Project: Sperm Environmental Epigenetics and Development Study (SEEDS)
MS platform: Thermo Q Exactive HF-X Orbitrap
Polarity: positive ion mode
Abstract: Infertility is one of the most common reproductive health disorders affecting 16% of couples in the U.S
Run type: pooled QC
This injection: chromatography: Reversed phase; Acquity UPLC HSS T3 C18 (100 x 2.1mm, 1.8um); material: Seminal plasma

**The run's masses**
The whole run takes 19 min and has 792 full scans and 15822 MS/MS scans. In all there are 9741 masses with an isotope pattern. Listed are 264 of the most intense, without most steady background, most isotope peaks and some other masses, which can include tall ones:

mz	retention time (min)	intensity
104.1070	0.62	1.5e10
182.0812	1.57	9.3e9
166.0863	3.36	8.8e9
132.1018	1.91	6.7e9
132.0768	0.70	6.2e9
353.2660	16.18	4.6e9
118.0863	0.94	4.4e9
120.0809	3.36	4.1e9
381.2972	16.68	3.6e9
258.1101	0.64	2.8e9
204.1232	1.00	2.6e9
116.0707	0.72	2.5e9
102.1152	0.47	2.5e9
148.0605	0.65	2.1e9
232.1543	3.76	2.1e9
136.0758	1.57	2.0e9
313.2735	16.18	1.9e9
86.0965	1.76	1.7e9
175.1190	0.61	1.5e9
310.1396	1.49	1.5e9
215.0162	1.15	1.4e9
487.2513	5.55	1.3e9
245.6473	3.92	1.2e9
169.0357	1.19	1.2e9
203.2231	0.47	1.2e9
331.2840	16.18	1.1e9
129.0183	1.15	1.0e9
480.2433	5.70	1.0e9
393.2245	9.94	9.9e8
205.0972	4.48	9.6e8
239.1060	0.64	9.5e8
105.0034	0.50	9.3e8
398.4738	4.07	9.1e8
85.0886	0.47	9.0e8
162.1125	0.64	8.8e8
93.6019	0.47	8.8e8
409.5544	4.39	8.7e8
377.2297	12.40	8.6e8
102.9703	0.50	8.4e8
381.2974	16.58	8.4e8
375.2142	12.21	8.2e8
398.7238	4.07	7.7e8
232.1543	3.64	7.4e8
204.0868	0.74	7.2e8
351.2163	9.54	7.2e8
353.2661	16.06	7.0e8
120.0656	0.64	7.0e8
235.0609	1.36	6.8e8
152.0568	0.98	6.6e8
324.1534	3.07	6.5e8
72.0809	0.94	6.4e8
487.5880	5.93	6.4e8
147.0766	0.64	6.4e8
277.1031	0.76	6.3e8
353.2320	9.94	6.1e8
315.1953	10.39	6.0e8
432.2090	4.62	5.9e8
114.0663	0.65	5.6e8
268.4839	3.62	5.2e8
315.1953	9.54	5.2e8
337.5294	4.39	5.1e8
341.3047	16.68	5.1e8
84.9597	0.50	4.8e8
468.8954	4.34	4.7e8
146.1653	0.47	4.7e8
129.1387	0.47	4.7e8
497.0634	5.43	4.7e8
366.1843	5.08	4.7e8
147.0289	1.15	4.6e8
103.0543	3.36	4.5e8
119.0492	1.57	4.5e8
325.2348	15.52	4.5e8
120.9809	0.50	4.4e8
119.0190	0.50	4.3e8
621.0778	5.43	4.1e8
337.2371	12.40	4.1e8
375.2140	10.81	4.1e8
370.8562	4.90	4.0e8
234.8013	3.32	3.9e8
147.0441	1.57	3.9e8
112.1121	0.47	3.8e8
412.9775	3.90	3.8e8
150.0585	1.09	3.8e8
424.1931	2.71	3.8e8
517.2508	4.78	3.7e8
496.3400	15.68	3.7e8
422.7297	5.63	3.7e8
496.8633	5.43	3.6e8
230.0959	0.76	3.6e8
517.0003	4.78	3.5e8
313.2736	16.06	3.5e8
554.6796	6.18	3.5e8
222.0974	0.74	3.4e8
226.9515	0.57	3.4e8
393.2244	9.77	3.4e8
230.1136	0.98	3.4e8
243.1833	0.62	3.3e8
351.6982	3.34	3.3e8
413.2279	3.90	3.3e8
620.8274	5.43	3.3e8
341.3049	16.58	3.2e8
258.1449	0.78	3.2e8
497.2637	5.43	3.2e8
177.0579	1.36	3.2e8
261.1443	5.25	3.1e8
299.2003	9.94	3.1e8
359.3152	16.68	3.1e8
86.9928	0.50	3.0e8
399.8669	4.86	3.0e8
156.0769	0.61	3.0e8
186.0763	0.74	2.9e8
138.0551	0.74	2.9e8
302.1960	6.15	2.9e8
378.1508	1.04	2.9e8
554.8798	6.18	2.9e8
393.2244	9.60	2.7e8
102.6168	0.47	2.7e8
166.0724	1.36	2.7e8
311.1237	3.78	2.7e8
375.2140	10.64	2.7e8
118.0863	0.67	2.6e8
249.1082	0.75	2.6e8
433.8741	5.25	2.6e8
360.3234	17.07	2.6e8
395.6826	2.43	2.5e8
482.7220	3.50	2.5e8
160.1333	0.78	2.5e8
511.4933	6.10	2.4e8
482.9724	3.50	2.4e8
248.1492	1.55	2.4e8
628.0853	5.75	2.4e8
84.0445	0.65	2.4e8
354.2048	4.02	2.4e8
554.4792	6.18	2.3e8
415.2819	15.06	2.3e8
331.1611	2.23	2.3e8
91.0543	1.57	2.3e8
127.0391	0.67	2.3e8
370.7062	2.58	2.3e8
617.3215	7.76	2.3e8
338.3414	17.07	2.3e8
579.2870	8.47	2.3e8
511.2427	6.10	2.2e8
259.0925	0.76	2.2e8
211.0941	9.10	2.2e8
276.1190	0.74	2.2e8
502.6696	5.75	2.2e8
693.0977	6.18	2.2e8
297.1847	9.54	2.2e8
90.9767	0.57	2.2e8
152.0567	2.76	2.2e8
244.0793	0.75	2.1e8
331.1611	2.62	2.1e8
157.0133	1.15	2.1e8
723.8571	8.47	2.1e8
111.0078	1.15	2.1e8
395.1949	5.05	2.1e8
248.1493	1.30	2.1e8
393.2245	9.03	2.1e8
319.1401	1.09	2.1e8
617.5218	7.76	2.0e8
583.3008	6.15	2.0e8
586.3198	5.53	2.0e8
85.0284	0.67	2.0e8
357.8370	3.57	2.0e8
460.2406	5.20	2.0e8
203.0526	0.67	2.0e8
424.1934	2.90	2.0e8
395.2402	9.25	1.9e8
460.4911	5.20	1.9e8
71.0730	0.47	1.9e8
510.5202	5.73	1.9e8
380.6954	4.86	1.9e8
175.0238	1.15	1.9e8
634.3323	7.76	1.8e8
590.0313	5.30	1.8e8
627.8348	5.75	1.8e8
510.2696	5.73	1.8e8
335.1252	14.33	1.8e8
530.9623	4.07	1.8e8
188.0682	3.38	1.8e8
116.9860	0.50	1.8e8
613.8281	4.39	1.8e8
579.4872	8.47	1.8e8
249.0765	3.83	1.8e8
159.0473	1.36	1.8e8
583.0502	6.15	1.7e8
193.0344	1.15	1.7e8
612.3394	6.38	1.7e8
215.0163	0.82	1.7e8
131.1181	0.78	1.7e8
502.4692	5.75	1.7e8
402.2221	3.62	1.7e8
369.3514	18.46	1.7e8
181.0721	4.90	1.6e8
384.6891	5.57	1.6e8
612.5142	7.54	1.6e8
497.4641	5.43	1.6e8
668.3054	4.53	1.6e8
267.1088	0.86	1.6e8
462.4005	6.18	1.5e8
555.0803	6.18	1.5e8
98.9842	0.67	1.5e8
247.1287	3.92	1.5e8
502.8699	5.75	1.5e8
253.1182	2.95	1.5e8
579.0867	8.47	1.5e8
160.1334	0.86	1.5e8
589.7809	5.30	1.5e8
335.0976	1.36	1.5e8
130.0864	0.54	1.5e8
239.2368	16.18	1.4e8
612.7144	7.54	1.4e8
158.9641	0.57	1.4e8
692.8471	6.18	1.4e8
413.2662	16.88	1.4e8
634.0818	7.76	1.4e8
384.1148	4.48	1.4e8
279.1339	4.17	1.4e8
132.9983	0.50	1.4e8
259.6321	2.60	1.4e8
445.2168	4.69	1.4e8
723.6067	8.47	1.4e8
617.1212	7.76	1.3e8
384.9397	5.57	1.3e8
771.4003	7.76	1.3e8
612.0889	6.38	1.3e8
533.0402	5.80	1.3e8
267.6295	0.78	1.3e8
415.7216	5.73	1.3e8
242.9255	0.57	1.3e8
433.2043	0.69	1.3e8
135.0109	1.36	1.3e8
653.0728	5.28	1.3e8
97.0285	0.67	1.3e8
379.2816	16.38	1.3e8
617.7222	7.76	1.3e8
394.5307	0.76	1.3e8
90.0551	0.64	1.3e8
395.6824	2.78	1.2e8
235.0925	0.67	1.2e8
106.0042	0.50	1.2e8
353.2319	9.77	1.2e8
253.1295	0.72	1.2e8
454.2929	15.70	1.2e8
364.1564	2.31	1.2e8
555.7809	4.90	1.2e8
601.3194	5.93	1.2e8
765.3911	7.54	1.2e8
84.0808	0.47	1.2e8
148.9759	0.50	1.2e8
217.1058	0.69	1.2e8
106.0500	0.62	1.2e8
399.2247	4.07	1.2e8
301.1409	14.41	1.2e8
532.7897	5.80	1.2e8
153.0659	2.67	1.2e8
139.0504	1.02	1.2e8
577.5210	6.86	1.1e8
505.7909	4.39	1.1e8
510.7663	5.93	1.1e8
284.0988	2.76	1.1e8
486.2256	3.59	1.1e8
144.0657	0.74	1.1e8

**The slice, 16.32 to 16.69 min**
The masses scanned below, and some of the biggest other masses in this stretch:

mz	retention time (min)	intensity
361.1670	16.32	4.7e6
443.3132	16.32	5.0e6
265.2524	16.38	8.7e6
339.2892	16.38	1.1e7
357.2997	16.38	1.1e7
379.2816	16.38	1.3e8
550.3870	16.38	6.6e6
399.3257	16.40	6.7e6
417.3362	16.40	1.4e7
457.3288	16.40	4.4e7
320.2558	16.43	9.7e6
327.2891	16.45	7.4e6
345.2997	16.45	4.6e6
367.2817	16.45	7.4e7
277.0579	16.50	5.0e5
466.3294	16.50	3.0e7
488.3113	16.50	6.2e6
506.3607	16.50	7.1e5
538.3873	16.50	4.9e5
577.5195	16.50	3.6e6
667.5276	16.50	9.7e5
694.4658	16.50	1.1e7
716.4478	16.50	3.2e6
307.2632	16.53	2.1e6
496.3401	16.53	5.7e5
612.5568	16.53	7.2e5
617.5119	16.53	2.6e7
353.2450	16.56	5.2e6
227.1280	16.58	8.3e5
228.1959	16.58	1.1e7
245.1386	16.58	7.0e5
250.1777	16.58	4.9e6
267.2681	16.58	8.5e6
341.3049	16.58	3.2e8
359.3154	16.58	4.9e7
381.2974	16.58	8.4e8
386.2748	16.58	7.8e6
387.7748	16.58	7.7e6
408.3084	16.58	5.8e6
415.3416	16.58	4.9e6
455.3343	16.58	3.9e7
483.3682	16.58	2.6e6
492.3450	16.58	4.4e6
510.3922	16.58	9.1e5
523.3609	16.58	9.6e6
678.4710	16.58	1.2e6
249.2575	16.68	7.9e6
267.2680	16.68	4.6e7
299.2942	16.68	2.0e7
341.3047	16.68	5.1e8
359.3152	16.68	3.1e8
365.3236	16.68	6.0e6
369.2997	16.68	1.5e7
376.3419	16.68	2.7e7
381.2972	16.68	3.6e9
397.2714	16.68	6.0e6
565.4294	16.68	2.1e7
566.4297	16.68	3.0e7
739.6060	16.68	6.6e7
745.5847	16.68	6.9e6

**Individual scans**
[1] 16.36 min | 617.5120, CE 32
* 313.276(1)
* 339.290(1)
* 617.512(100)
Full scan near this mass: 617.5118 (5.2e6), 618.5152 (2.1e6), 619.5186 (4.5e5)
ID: Composition C37H70NaO5+; not identified further. A better scan would help confirm this.

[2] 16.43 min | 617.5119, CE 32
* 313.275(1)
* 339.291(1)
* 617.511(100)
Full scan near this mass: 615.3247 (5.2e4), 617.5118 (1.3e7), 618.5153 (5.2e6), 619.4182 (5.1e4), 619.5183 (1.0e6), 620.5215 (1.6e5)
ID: Likely formula C37H70O5 ([M+Na]+, ion C37H70NaO5+). Class: Glycerolipids.
Peaks: 617.511 C37H70NaO5+ precursor; 339.291 C21H39O3+; 313.275 C19H37O3+

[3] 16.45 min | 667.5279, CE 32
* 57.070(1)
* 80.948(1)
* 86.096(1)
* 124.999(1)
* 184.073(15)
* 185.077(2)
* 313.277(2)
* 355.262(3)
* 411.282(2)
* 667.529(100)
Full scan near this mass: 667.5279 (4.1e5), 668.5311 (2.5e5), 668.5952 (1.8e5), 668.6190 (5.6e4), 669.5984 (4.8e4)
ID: Low-mass fragments fit 86.096 C5H12N+, 57.070 C4H9+.

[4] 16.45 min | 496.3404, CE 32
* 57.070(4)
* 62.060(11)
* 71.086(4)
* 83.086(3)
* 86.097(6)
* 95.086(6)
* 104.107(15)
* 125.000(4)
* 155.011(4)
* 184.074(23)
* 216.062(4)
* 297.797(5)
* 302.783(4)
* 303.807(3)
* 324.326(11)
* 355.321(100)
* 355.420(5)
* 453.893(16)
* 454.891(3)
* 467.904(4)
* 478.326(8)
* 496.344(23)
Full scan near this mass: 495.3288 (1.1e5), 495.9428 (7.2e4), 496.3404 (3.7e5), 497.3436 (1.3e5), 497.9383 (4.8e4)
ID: Composition C24H51NO7P+; not identified further. Class: Glycerophospholipids.
Peaks: 496.344 C24H51NO7P+ precursor; 355.321 C22H43O3+ (C2H8NO4P lost); 324.326 C21H42NO+ (C3H9O6P lost); 184.074 C5H15NO4P+; 155.011 C3H8O5P+; 125.000 C2H6O4P+; 104.107 C5H14NO+; 95.086 C7H11+; 86.097 C5H12N+; 71.086 C5H11+; 62.060 C2H8NO+; 57.070 C4H9+

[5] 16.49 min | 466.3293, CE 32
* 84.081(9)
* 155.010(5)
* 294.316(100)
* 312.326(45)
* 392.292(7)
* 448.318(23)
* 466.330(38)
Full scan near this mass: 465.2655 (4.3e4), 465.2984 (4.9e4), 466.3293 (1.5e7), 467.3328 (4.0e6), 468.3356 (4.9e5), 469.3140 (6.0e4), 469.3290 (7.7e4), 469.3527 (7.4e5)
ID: Likely formula C23H48NO6P ([M+H]+, ion C23H49NO6P+). Class: Glycerophospholipids.
Peaks: 466.330 C23H49NO6P+ precursor; 448.318 C23H47NO5P+ (H2O lost); 392.292 C20H43NO4P+ (C3H6O2 lost); 312.326 C20H42NO+ (C3H7O5P lost); 294.316 C20H40N+ (C3H9O6P lost); 155.010 C3H8O5P+; 84.081 C5H10N+

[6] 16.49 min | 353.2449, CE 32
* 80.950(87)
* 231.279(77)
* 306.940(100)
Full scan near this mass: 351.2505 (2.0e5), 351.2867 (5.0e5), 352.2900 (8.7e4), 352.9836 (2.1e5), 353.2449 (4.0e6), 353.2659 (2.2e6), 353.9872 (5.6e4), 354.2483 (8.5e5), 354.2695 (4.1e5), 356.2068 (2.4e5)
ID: Composition C22H34NaO2+; not identified further. Another ion of the same compound would help confirm this.

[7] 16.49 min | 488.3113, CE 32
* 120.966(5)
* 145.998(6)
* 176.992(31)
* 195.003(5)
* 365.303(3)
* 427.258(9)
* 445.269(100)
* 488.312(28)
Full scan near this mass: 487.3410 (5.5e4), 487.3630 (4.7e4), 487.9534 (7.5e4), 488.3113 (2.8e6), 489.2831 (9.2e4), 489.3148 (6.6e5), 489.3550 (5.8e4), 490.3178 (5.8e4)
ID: Comes out with scan 5, and the two masses fit one molecule, C23H48NO6P, as [M+H]+ there and [M+Na]+ here. Probably LPE O-18:1, C23H48NO6P, as [M+Na]+.
Peaks: 488.312 C23H48NNaO6P+ precursor; 445.269 C21H43NaO6P+ (C2H5N lost); 427.258 C21H41NaO5P+ (C2H7NO lost); 195.003 C3H9NaO6P+; 176.992 C3H7NaO5P+; 145.998 C2H6NNaO3P+

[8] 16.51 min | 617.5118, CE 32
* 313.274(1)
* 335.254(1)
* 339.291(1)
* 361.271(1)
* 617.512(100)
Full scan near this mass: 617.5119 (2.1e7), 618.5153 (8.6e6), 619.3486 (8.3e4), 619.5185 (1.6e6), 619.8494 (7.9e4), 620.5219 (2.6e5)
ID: Best ion formula, uncertain: C37H70NaO5+.
Peaks: 617.512 C37H70NaO5+ precursor; 361.271 C21H38NaO3+; 339.291 C21H39O3+; 313.274 C19H37O3+

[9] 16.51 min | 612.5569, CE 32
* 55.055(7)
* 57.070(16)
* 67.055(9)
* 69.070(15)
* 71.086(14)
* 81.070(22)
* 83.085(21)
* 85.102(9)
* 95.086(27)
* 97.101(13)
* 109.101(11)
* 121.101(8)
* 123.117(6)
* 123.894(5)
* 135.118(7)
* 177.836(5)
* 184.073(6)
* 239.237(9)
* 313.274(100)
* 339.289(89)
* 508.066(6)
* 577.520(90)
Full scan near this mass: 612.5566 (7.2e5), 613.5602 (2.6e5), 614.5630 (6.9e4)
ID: Elutes with scan 2, and the two masses fit one molecule, C37H70O5, as [M+Na]+ there and [M+NH4]+ here. Lipid: DG 16:0_18:1 (C37H70O5, [M+NH4]+).
Peaks: 577.520 C37H69O4+ (H2O + NH3 lost); 339.289 C21H39O3+; 313.274 C19H37O3+; 239.237 C16H31O+; 135.118 C10H15+; 123.117 C9H15+; 121.101 C9H13+; 109.101 C8H13+; 97.101 C7H13+; 95.086 C7H11+; 85.102 C6H13+; 83.085 C6H11+; 81.070 C6H9+; 71.086 C5H11+; 69.070 C5H9+; 67.055 C5H7+; 57.070 C4H9+; 55.055 C4H7+

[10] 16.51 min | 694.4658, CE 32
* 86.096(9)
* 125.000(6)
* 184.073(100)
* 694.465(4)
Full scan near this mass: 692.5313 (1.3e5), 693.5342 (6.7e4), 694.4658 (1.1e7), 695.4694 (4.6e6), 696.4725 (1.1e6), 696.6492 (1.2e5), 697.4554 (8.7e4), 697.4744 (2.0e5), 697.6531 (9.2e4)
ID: Lipid PC 27:1;O2 (C35H69NO10P, [M]+); chains and positions are not fixed.
Peaks: 694.465 C35H69NO10P+ precursor; 184.073 C5H15NO4P+; 125.000 C2H6O4P+; 86.096 C5H12N+

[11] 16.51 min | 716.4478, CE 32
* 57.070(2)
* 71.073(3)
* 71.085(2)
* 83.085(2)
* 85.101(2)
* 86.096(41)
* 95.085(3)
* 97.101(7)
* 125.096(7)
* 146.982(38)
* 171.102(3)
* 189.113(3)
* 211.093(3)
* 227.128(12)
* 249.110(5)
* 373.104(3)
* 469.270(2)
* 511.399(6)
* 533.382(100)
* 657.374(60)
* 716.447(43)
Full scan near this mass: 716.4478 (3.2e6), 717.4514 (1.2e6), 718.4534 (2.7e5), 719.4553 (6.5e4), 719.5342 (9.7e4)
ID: Likely formula C35H68NO10P ([M+Na]+, ion C35H68NNaO10P+). Class: Glycerophospholipids.
Peaks: 716.447 C35H68NNaO10P+ precursor; 657.374 C32H59NaO10P+ (C3H9N lost); 533.382 C30H54NaO6+ (C5H14NO4P lost); 511.399 C30H55O6+; 249.110 C12H18NaO4+; 227.128 C12H19O4+; 146.982 C2H5NaO4P+; 125.096 C8H13O+; 97.101 C7H13+; 86.096 C5H12N+

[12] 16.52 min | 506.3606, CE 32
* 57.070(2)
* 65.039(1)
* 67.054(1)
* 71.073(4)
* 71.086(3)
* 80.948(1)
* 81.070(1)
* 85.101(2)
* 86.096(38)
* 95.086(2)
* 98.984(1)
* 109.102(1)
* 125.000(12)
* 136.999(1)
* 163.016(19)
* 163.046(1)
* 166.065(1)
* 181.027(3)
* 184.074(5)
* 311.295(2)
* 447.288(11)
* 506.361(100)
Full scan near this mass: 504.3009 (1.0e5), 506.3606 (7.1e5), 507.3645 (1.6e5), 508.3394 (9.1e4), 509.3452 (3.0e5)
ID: Composition C26H53NO6P+; not identified further. Class: Glycerophospholipids.
Peaks: 506.361 C26H53NO6P+ precursor; 447.288 C23H44O6P+ (C3H9N lost); 311.295 C20H39O2+ (C6H14NO4P lost); 184.074 C5H15NO4P+; 163.016 C5H8O4P+; 125.000 C2H6O4P+; 95.086 C7H11+; 86.096 C5H12N+; 85.101 C6H13+; 71.086 C5H11+; 57.070 C4H9+

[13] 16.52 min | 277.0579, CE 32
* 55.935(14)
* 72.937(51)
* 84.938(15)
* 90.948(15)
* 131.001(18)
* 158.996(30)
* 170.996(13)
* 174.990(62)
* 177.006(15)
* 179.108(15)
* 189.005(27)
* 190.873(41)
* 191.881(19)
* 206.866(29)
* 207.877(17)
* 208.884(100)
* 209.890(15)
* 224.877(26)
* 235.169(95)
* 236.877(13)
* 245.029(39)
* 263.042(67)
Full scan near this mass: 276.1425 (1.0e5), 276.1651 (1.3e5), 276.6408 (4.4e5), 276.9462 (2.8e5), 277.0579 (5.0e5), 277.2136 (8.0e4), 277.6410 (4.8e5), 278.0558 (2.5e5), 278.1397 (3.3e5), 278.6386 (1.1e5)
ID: Likely inorganic or metal-containing ion. The spectrum may be mixed.

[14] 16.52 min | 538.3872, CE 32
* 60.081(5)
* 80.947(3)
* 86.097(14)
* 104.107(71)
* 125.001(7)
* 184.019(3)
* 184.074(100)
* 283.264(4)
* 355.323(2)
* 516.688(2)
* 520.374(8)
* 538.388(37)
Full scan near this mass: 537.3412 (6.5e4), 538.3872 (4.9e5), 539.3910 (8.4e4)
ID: LPC 19:0, C27H56NO7P, [M+H]+; lysophosphatidylcholine by its class-specific fragments.
Peaks: 538.388 C27H57NO7P+ precursor; 184.074 C5H15NO4P+; 125.001 C2H6O4P+; 104.107 C5H14NO+; 86.097 C5H12N+; 60.081 C3H10N+

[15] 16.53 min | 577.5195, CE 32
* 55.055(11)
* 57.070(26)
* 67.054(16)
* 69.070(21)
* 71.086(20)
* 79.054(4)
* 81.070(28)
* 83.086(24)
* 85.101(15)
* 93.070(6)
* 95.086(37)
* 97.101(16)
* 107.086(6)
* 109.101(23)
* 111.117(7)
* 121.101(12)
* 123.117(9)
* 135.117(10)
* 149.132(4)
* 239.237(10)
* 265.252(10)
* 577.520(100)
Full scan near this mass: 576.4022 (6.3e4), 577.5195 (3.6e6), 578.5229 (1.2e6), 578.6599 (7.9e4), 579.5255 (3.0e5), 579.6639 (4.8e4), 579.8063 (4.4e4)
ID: Elutes with scan 9, and the two masses fit one molecule, C37H70O5, as [M+NH4]+ there and [M+H-H2O]+ here. So this ion is probably C37H69O4+.
Peaks: 577.520 C37H69O4+ precursor; 265.252 C18H33O+; 239.237 C16H31O+; 149.132 C11H17+; 135.117 C10H15+; 123.117 C9H15+; 121.101 C9H13+; 111.117 C8H15+; 109.101 C8H13+; 107.086 C8H11+; 97.101 C7H13+; 95.086 C7H11+; 93.070 C7H9+; 85.101 C6H13+; 83.086 C6H11+; 81.070 C6H9+; 79.054 C6H7+; 71.086 C5H11+; 69.070 C5H9+; 67.054 C5H7+; 57.070 C4H9+; 55.055 C4H7+

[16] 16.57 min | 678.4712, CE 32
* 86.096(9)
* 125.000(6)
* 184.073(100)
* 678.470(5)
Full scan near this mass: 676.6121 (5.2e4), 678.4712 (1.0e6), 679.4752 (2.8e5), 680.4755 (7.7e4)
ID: Composition C35H69NO9P+; not identified further. Class: Glycerophospholipids.
Peaks: 678.470 C35H69NO9P+ precursor; 184.073 C5H15NO4P+; 125.000 C2H6O4P+; 86.096 C5H12N+

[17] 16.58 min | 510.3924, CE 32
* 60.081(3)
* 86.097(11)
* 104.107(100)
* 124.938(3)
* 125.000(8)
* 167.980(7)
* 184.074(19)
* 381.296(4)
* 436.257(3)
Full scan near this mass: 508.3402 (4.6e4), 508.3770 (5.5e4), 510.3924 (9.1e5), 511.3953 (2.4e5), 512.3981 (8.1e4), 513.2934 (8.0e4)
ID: Lipid LPC O-18:0 (C26H56NO6P, [M+H]+), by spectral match. (ether lysophosphatidylcholine).
Peaks: 184.074 C5H15NO4P+; 125.000 C2H6O4P+; 104.107 C5H14NO+; 86.097 C5H12N+; 60.081 C3H10N+

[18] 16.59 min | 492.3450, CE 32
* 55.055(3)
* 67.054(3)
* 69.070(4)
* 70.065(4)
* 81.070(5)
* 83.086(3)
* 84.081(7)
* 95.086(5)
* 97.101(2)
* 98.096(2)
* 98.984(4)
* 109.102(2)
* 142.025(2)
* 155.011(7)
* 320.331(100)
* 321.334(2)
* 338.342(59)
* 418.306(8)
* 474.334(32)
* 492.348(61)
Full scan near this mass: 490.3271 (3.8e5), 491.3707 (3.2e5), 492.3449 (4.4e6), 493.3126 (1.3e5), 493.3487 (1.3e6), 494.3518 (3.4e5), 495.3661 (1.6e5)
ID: Lipid LPE O-20:2 (C25H50NO6P, [M+H]+); chains and positions are not fixed.
Peaks: 492.348 C25H51NO6P+ precursor; 474.334 C25H49NO5P+ (H2O lost); 338.342 C22H44NO+ (C3H7O5P lost); 320.331 C22H42N+ (C3H9O6P lost); 155.011 C3H8O5P+; 95.086 C7H11+; 84.081 C5H10N+; 81.070 C6H9+

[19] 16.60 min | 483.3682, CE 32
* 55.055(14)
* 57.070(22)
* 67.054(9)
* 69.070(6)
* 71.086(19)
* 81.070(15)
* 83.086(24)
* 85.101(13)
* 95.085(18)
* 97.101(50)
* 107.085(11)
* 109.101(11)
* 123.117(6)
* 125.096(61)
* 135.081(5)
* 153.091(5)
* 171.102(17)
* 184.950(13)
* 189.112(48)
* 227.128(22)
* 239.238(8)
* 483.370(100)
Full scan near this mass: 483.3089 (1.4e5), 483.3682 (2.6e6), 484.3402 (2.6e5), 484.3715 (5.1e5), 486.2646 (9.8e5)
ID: Formula C28H50O6 ([M+H]+), rings plus double bonds: 4. No structure assigned.
Peaks: 483.370 C28H51O6+ precursor; 239.238 C16H31O+; 227.128 C12H19O4+; 189.112 C9H17O4+; 171.102 C9H15O3+; 153.091 C9H13O2+; 135.081 C9H11O+; 125.096 C8H13O+; 123.117 C9H15+; 109.101 C8H13+; 107.085 C8H11+; 97.101 C7H13+; 95.085 C7H11+; 85.101 C6H13+; 83.086 C6H11+; 81.070 C6H9+; 71.086 C5H11+; 69.070 C5H9+; 67.054 C5H7+; 57.070 C4H9+; 55.055 C4H7+

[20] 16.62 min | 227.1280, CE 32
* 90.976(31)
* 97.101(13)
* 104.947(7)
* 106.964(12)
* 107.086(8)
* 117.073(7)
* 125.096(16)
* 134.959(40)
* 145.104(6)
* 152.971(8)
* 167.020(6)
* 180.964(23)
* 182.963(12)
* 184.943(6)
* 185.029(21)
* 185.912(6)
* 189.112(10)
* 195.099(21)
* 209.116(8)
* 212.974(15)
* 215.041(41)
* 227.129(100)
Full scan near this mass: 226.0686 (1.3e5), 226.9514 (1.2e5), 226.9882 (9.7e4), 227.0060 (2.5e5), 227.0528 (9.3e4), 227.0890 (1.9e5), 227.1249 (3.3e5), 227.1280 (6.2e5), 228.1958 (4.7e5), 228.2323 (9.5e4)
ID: Appears at about the same time as scan 19, whose fragments include this mass, so it may be a piece broken off in the ion source. Going by this scan only: Best ion formula, uncertain: C12H19O4+. Much of the strong signal is not assigned to this ion. The spectrum may be mixed.

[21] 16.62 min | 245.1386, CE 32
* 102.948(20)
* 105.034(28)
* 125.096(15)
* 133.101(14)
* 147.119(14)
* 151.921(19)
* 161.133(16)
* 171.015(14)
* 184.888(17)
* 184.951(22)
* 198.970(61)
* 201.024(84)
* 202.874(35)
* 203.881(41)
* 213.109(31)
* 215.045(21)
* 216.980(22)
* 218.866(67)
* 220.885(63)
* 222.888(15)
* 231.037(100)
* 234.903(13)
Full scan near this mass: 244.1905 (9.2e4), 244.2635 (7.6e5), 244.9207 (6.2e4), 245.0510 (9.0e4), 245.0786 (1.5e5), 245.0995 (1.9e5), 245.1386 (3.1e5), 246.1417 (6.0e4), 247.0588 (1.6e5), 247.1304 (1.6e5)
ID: Low-mass fragments fit 125.096 C8H13O+. The spectrum may be mixed.

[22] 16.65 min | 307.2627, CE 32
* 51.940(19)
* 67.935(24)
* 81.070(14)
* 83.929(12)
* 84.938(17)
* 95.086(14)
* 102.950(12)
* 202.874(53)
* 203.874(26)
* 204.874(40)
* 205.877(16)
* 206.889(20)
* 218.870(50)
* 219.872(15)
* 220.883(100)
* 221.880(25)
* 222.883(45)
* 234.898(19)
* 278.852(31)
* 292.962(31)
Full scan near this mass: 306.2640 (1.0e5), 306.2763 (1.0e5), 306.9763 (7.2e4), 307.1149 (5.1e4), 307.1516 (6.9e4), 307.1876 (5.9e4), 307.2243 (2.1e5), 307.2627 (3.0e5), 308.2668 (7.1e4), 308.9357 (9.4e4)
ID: Composition C20H35O2+; not identified further. A better scan would help confirm this. Much of the strong signal is not assigned to this ion. The spectrum may be mixed.

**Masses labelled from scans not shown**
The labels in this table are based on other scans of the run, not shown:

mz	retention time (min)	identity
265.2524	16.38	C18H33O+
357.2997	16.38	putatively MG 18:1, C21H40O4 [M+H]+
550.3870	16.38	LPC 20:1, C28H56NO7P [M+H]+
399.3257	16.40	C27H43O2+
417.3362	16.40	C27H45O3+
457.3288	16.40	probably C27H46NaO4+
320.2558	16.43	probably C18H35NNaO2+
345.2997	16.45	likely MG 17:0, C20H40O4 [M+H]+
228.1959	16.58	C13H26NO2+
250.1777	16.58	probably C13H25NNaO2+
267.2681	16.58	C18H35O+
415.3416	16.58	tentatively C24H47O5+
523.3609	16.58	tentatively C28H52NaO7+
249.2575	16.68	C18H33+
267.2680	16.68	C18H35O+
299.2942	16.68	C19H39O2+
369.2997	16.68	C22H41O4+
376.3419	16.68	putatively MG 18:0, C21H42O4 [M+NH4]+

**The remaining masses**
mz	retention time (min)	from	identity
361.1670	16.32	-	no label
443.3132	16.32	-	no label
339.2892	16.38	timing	probably [M+H-H2O]+ of the molecule that gives 357.2997 (putatively MG 18:1)
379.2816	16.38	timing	probably [M+Na]+ of the molecule that gives 357.2997 (putatively MG 18:1)
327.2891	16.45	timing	probably [M+H-H2O]+ of the molecule that gives 345.2997 (likely MG 17:0)
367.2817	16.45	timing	probably [M+Na]+ of the molecule that gives 345.2997 (likely MG 17:0)
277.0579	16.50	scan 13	probably an inorganic or metal-containing ion
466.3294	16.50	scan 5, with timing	probably [M+H]+ of the molecule that gives 488.3113 (likely LPE O-18:1)
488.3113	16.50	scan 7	likely LPE O-18:1, C23H48NO6P [M+Na]+
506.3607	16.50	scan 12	C26H53NO6P+
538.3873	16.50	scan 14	LPC 19:0, C27H56NO7P [M+H]+
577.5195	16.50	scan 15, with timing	probably [M+H-H2O]+ of the molecule that gives 612.5568 (DG 16:0_18:1)
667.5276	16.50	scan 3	no label
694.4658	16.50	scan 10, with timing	PC 27:1;O2, C35H69NO10P [M]+, though it may just be [M+H]+ of the molecule that gives 716.4478 (C35H68NO10P)
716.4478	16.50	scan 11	probably C35H68NO10P [M+Na]+
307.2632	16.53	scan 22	probably C20H35O2+ (the spectrum may be mixed)
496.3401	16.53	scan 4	C24H51NO7P+
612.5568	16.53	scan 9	DG 16:0_18:1, C37H70O5 [M+NH4]+
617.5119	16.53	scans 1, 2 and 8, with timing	probably [M+Na]+ of the molecule that gives 612.5568 (DG 16:0_18:1)
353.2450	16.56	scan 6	probably C22H34NaO2+
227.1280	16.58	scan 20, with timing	C12H19O4+, probably an in-source fragment of the molecule that gives 483.3682 (C28H50O6)
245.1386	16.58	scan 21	no label
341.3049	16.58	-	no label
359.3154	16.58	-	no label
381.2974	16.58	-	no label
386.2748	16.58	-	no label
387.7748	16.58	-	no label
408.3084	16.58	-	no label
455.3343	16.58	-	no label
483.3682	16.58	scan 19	probably C28H50O6 [M+H]+
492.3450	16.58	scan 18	LPE O-20:2, C25H50NO6P [M+H]+
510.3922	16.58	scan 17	putatively LPC O-18:0, C26H56NO6P [M+H]+
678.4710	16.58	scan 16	C35H69NO9P+
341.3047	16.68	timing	probably [M+H-H2O]+ of the molecule that gives 376.3419 (putatively MG 18:0)
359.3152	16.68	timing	probably [M+H]+ of the molecule that gives 376.3419 (putatively MG 18:0)
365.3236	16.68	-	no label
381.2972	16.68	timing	probably [M+Na]+ of the molecule that gives 376.3419 (putatively MG 18:0)
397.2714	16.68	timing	probably [M+K]+ of the molecule that gives 376.3419 (putatively MG 18:0)
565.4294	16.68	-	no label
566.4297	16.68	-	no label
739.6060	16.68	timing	probably [2M+Na]+ of the molecule that gives 376.3419 (putatively MG 18:0)
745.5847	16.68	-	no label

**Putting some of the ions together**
- At 16.38 min, 3 masses probably come from one molecule, putatively MG 18:1 (C21H40O4): 357.2997 [M+H]+, 379.2816 [M+Na]+ and 339.2892 [M+H-H2O]+.
- At 16.45 min, 3 masses probably come from one molecule, likely MG 17:0 (C20H40O4): 345.2997 [M+H]+, 367.2817 [M+Na]+ and 327.2891 [M+H-H2O]+.
- At 16.50 min, 2 masses probably come from one molecule, likely LPE O-18:1 (C23H48NO6P): 488.3113 [M+Na]+ and 466.3294 [M+H]+.
- At 16.53 min, 3 masses probably come from one molecule, DG 16:0_18:1 (C37H70O5): 612.5568 [M+NH4]+, 617.5119 [M+Na]+ and 577.5195 [M+H-H2O]+.
- At 16.58 min, 2 masses probably come from one molecule, C28H50O6: 483.3682 [M+H]+ and 227.1280 fragment.
- At 16.68 min, 6 masses probably come from one molecule, putatively MG 18:0 (C21H42O4): 376.3419 [M+NH4]+, 359.3152 [M+H]+, 381.2972 [M+Na]+, 397.2714 [M+K]+, 341.3047 [M+H-H2O]+ and 739.6060 [2M+Na]+.